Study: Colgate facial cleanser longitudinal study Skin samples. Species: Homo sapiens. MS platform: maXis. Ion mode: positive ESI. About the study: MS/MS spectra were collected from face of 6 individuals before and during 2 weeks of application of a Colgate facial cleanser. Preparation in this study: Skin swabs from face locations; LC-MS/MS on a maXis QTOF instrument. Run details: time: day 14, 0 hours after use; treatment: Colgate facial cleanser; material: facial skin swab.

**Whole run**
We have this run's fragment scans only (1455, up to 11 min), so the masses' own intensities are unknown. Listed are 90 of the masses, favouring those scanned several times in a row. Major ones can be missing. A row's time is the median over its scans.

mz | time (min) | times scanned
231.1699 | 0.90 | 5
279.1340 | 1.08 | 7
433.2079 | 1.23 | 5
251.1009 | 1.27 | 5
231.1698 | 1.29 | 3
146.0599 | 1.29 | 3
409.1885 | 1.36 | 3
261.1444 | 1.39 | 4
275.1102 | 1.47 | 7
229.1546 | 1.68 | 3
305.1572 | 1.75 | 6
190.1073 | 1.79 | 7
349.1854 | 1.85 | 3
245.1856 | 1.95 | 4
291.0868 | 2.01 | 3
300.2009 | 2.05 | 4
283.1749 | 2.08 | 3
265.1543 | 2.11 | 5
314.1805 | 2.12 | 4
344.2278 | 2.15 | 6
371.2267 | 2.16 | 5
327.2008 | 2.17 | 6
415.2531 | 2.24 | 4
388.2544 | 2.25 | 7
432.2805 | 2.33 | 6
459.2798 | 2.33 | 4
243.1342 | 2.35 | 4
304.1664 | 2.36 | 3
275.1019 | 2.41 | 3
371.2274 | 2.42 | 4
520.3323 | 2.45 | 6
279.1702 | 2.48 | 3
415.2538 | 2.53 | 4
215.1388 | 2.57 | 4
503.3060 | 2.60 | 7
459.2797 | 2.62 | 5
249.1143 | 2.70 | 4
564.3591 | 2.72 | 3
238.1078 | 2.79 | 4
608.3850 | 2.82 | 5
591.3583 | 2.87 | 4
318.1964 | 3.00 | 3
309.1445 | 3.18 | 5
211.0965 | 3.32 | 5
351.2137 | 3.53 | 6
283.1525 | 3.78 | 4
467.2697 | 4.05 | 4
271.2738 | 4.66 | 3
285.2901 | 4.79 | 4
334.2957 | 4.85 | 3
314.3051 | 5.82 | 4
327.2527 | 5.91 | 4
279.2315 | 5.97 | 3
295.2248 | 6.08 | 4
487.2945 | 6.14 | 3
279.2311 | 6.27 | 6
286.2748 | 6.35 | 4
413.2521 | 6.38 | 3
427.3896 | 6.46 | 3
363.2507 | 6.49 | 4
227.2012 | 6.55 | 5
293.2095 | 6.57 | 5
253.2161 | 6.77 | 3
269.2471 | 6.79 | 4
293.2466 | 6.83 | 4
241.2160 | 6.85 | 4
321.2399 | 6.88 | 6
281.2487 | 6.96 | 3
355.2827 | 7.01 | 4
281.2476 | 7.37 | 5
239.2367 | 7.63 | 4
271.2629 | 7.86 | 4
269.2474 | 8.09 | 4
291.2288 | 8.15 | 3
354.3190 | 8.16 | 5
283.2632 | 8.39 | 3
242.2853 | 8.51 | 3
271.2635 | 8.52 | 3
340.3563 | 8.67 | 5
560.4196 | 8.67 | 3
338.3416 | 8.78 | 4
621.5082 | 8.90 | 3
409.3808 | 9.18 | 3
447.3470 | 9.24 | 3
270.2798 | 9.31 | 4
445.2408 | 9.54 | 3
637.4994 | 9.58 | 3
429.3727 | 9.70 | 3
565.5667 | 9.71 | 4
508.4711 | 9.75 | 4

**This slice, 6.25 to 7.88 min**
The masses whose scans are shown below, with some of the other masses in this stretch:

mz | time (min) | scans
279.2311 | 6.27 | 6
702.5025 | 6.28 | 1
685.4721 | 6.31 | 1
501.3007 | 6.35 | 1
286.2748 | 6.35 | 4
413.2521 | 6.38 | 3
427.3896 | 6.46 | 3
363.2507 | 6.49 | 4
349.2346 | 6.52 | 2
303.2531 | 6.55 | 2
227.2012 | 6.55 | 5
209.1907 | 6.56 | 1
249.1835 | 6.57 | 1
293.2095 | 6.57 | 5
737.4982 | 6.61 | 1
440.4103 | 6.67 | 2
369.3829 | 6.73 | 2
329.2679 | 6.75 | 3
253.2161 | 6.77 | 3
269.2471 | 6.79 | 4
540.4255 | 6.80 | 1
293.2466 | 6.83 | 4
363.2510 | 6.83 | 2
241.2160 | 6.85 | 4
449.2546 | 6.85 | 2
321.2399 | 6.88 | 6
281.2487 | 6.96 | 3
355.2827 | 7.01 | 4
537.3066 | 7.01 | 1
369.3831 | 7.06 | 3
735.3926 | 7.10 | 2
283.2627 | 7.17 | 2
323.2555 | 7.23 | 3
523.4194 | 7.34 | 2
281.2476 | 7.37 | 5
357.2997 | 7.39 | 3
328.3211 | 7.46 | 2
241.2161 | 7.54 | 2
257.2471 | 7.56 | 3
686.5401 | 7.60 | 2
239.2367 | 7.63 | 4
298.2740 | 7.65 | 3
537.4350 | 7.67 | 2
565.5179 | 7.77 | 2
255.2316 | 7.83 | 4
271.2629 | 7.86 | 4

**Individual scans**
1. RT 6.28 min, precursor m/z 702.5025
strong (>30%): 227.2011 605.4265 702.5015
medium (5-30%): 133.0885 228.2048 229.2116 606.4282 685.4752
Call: Tentatively CCCCCCCCCCCC(=O)OCCOCCOCCOCCOCCOCCOCCOCCOCCOCCOCCO or a related isomer (C34H68O13, [M+NH4]+).
Peaks: 227.2011 C14H27O2+; 605.4265 C32H61O10+; 685.4752 C34H69O13+ (NH3 lost); 702.5015 C34H72NO13+ precursor

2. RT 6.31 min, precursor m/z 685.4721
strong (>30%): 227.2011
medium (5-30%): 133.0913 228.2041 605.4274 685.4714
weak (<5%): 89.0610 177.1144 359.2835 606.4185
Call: Appears at about the same time as scan 1, and the two masses fit one molecule, C34H68O13, as [M+NH4]+ there and [M+H]+ here. Tentatively CCCCCCCCCCCC(=O)OCCOCCOCCOCCOCCOCCOCCOCCOCCOCCOCCO or a related isomer (C34H68O13, [M+H]+). A better scan would help confirm this.
Peaks: 227.2011 C14H27O2+; 605.4274 C32H61O10+; 685.4714 C34H69O13+ precursor

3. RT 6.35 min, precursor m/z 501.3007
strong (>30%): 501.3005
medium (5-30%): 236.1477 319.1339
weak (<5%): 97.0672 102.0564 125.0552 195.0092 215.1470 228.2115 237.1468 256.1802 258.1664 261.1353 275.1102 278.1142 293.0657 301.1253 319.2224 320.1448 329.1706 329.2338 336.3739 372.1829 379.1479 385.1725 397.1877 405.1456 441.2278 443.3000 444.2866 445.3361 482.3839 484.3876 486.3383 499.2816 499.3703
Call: Ion formula C24H46NaO9+; adduct and structure open. A better scan would help confirm this.
Peaks: 301.1253 C12H22NaO7+; 319.1339 C12H24NaO8+; 319.2224 C18H32NaO3+; 329.2338 C18H33O5+; 501.3005 C24H46NaO9+ precursor

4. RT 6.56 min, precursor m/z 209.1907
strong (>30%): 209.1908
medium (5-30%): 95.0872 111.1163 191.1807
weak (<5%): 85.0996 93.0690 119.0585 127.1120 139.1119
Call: Likely formula C14H24O ([M+H]+, ion C14H25O+).
Ranked candidates for C14H24O [M+H]+: 14% 1,4,4,7-tetramethyl-11-oxatricyclo[5.3.1.02,6]undecane, CC1(C)CC2C(C1)C1(C)CCCC2(C)O1; 86% not listed
Peaks: 93.0690 C7H9+; 111.1163 C8H15+ (C6H10O lost); 127.1120 C8H15O+ (C6H10 lost); 139.1119 C9H15O+ (C5H10 lost); 191.1807 C14H23+ (H2O lost); 209.1908 C14H25O+ precursor

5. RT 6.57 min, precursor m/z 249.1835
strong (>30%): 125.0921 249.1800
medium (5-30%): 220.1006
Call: Ion formula C14H26NaO2+; adduct and structure open. Another ion of the same compound would help confirm this.
Peaks: 125.0921 C6H14NaO+; 249.1800 C14H26NaO2+ precursor

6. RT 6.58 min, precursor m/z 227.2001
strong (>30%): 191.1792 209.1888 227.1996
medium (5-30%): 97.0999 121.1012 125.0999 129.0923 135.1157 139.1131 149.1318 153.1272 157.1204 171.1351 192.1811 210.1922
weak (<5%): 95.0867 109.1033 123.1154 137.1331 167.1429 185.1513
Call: Tentatively delta-Tetradecalactone, CCCCCCCCCC1CCCC(=O)O1 or a related isomer (C14H26O2, [M+H]+).
Ranked candidates for C14H26O2 [M+H]+: 36% delta-Tetradecalactone, CCCCCCCCCC1CCCC(=O)O1; 7% gamma-Tetradecalactone, CCCCCCCCCCC1CCC(=O)O1; 4% 8-heptyloxocan-2-one, CCCCCCCC1CCCCCC(=O)O1; 53% not listed
Peaks: 97.0999 C7H13+; 121.1012 C9H13+; 149.1318 C11H17+; 153.1272 C10H17O+ (C4H10O lost); 191.1792 C14H23+ (2 H2O lost); 209.1888 C14H25O+ (H2O lost); 227.1996 C14H27O2+ precursor

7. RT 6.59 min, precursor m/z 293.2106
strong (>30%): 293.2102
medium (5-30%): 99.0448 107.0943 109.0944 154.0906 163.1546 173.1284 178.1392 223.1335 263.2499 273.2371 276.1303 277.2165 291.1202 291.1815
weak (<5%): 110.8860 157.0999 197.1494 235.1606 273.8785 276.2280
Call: Tentative composition C18H29O3+.

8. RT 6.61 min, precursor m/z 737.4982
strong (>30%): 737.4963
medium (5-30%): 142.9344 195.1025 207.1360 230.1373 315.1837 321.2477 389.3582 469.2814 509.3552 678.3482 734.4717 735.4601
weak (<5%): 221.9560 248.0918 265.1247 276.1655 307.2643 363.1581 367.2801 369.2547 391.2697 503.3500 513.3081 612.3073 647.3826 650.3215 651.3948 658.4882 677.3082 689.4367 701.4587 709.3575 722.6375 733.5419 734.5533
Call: Tentative composition C36H74NaO13+. Another ion of the same compound would help confirm this.

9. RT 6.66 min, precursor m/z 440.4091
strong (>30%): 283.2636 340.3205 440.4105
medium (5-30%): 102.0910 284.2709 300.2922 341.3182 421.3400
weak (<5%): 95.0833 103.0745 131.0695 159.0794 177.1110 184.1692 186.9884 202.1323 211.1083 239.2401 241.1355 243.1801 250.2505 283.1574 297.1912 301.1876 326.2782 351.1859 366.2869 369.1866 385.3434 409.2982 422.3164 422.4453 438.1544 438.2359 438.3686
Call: Likely formula C27H53NO3 ([M+H]+, ion C27H54NO3+).
Ranked candidates for C27H53NO3 [M+H]+: 21% CCCCCCCCCCCCCCCC(=O)OCCN1C(C)(C)CC(O)CC1(C)C (in silico); 79% not listed
Peaks: 102.0910 C5H12NO+; 103.0745 C5H11O2+; 131.0695 C6H11O3+; 184.1692 C11H22NO+; 250.2505 C17H32N+; 283.2636 C18H35O2+; 340.3205 C21H42NO2+; 341.3182 C25H41+; 440.4105 C27H54NO3+ precursor

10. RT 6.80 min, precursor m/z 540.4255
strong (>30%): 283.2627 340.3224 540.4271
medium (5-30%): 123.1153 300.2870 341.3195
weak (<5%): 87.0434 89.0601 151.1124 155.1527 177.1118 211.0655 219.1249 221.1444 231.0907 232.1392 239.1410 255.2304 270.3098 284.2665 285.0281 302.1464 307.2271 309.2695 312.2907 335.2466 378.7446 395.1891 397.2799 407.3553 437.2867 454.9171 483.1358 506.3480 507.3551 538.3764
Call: Tentative composition C31H58NO6+.
Peaks: 87.0434 C4H7O2+; 151.1124 C10H15O+; 239.1410 C17H19O+; 255.2304 C16H31O2+; 283.2627 C18H35O2+; 300.2870 C18H38NO2+; 307.2271 C19H31O3+; 312.2907 C19H38NO2+; 340.3224 C21H42NO2+; 540.4271 C31H58NO6+ precursor

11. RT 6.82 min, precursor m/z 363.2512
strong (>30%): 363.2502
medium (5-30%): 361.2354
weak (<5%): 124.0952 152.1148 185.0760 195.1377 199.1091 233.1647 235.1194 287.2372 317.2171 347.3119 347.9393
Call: Tentative composition C22H35O4+. A better scan would help confirm this.

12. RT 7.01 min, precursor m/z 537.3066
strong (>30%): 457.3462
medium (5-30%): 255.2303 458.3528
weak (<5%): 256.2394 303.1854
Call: Tentatively CCCCCCCCCCCCCCOCCOCCOCCOCCOCCOS(=O)(=O)O or a related isomer (C24H50O9S, [M+Na]+). A better scan would help confirm this.
Peaks: 255.2303 C16H31O2+; 457.3462 C24H50NaO6+ (SO3 lost)

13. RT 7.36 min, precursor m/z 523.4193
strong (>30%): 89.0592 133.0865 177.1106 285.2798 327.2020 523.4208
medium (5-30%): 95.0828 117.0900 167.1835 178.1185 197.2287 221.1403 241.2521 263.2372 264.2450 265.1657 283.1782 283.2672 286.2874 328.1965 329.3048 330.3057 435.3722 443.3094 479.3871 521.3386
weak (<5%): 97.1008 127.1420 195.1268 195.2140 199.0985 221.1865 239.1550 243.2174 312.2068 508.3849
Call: Likely formula C28H58O8 ([M+H]+, ion C28H59O8+). Class: Organooxygen compounds.
Ranked candidates for C28H58O8 [M+H]+: 45% CCCCCCCCCCCCCCOCCOCCOCCOCCOCCOCCOCCO; 55% not listed
Peaks: 97.1008 C7H13+; 117.0900 C6H13O2+; 241.2521 C16H33O+; 263.2372 C18H31O+; 265.1657 C12H25O6+; 285.2798 C18H37O2+; 327.2020 C14H31O8+; 329.3048 C20H41O3+; 523.4208 C28H59O8+ precursor

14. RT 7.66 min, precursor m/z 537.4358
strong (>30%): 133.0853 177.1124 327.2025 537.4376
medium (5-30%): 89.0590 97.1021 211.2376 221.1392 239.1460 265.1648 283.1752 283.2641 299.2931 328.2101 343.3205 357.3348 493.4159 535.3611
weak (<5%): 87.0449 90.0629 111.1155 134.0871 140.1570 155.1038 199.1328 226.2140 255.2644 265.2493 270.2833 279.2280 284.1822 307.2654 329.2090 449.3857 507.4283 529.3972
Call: Likely formula C29H60O8 ([M+H]+, ion C29H61O8+).
Ranked candidates for C29H60O8 [M+H]+: 29% CCCCCCCCCCCCCCCOCCOCCOCCOCCOCCOCCOCCO; 71% not listed
Peaks: 87.0449 C4H7O2+; 97.1021 C7H13+; 111.1155 C8H15+; 199.1328 C11H19O3+; 265.1648 C12H25O6+; 283.1752 C12H27O7+; 283.2641 C18H35O2+; 299.2931 C19H39O2+; 327.2025 C14H31O8+; 343.3205 C21H43O3+; 357.3348 C22H45O3+; 449.3857 C25H53O6+ (C4H8O2 lost); 507.4283 C28H59O7+ (CH2O lost); 537.4376 C29H61O8+ precursor

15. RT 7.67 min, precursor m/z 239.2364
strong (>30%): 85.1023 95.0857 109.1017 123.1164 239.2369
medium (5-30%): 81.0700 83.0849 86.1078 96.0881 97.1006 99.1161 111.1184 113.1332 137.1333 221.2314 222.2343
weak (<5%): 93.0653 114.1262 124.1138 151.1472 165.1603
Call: Ion formula C16H31O+; adduct and structure open. Class: Fatty Acyls. May be an in-source fragment.
Peaks: 81.0700 C6H9+; 83.0849 C6H11+; 85.1023 C6H13+; 95.0857 C7H11+; 97.1006 C7H13+; 99.1161 C7H15+; 109.1017 C8H13+; 113.1332 C8H17+; 123.1164 C9H15+; 137.1333 C10H17+; 239.2369 C16H31O+ precursor

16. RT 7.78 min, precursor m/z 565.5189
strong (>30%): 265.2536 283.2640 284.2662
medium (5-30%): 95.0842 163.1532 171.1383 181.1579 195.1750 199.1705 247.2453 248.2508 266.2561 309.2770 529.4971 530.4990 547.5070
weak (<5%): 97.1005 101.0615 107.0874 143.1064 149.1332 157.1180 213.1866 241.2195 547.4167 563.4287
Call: Ion formula C36H69O4+; adduct and structure open. Class: Fatty Acyls.
Peaks: 95.0842 C7H11+; 97.1005 C7H13+; 149.1332 C11H17+; 171.1383 C10H19O2+; 181.1579 C12H21O+; 195.1750 C13H23O+; 199.1705 C12H23O2+; 265.2536 C18H33O+; 283.2640 C18H35O2+; 309.2770 C20H37O2+; 529.4971 C36H65O2+ (2 H2O lost); 547.5070 C36H67O3+ (H2O lost)

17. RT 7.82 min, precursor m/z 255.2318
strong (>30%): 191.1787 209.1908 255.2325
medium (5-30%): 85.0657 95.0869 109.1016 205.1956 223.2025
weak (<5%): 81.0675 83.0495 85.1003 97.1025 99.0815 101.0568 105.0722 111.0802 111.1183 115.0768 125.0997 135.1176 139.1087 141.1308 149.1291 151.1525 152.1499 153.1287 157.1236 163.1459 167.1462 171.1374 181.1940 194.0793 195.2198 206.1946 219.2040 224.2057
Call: Ion formula C16H31O2+; adduct and structure open. Class: Fatty Acyls.
Peaks: 83.0495 C5H7O+; 85.0657 C5H9O+; 85.1003 C6H13+; 99.0815 C6H11O+; 109.1016 C8H13+; 111.0802 C7H11O+; 135.1176 C10H15+; 171.1374 C10H19O2+ (C6H12 lost); 181.1940 C13H25+ (C3H6O2 lost); 191.1787 C14H23+; 205.1956 C15H25+; 209.1908 C14H25O+ (C2H6O lost); 255.2325 C16H31O2+ precursor

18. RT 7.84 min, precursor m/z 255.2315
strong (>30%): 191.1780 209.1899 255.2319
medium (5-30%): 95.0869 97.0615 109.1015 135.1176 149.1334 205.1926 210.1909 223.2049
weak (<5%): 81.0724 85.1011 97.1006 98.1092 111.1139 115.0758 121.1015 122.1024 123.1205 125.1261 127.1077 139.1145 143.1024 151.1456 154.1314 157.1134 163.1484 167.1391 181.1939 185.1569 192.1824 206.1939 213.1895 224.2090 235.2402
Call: Ion formula C16H31O2+; adduct and structure open. Class: Fatty Acyls.
Peaks: 85.1011 C6H13+; 97.1006 C7H13+; 109.1015 C8H13+; 115.0758 C6H11O2+; 121.1015 C9H13+; 135.1176 C10H15+; 181.1939 C13H25+ (C3H6O2 lost); 191.1780 C14H23+; 209.1899 C14H25O+ (C2H6O lost); 223.2049 C15H27O+ (CH4O lost); 255.2319 C16H31O2+ precursor

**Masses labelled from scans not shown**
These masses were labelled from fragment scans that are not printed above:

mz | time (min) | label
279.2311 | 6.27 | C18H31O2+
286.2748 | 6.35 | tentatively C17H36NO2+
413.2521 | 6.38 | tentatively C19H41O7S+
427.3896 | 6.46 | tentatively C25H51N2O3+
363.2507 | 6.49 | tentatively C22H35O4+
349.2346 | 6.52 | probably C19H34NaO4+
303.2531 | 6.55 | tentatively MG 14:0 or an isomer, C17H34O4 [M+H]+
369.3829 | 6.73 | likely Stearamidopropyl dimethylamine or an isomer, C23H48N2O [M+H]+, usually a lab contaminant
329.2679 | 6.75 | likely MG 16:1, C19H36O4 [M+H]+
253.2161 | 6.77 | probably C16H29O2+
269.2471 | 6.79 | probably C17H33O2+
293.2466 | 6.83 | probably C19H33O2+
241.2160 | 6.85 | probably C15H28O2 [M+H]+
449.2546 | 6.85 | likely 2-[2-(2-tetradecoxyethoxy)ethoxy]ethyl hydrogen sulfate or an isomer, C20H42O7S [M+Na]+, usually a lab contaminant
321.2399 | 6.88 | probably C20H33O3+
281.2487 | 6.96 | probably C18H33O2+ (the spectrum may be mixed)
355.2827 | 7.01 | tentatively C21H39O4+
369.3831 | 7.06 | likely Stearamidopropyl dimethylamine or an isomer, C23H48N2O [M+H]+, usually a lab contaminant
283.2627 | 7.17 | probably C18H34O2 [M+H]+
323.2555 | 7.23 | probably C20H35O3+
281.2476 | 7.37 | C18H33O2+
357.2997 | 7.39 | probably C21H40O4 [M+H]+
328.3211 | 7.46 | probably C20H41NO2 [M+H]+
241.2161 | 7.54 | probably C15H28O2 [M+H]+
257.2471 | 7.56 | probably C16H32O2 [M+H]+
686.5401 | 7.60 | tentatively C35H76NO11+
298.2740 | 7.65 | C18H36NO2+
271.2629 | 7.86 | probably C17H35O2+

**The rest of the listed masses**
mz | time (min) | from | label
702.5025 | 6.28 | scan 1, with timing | probably [M+NH4]+ of the molecule that gives 685.4721 (C34H68O13), usually a lab contaminant
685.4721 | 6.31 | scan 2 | tentatively CCCCCCCCCCCC(=O)OCCOCCOCCOCCOCCOCCOCCOCCOCCOCCOCCO or an isomer, C34H68O13 [M+H]+, usually a lab contaminant
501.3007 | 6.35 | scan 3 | probably C24H46NaO9+
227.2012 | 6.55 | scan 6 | tentatively delta-Tetradecalactone or an isomer, C14H26O2 [M+H]+
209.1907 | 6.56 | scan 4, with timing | probably [M+H-H2O]+ of the molecule that gives 227.2012 (tentatively delta-Tetradecalactone or an isomer)
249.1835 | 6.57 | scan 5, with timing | probably [M+Na]+ of the molecule that gives 227.2012 (tentatively delta-Tetradecalactone or an isomer)
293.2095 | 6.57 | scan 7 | tentatively C18H29O3+
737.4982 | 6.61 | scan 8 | tentatively C36H74NaO13+
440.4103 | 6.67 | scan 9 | probably C27H53NO3 [M+H]+
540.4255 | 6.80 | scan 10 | tentatively C31H58NO6+
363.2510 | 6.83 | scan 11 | tentatively C22H35O4+
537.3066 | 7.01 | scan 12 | tentatively CCCCCCCCCCCCCCOCCOCCOCCOCCOCCOS(=O)(=O)O or an isomer, C24H50O9S [M+Na]+, usually a lab contaminant
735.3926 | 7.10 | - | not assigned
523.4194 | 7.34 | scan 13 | probably C28H58O8 [M+H]+
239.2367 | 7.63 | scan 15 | C16H31O+
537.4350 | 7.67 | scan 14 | probably C29H60O8 [M+H]+
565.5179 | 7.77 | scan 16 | C36H69O4+
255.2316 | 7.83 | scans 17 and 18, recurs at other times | C16H31O2+ (perhaps background, or a peak's tail)

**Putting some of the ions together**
- At 6.31 min, 2 masses probably come from one molecule, tentatively CCCCCCCCCCCC(=O)OCCOCCOCCOCCOCCOCCOCCOCCOCCOCCOCCO or an isomer (C34H68O13), usually a lab contaminant: 685.4721 [M+H]+ and 702.5025 [M+NH4]+.
- At 6.55 min, 3 masses probably come from one molecule, tentatively delta-Tetradecalactone or an isomer (C14H26O2): 227.2012 [M+H]+, 249.1835 [M+Na]+ and 209.1907 [M+H-H2O]+.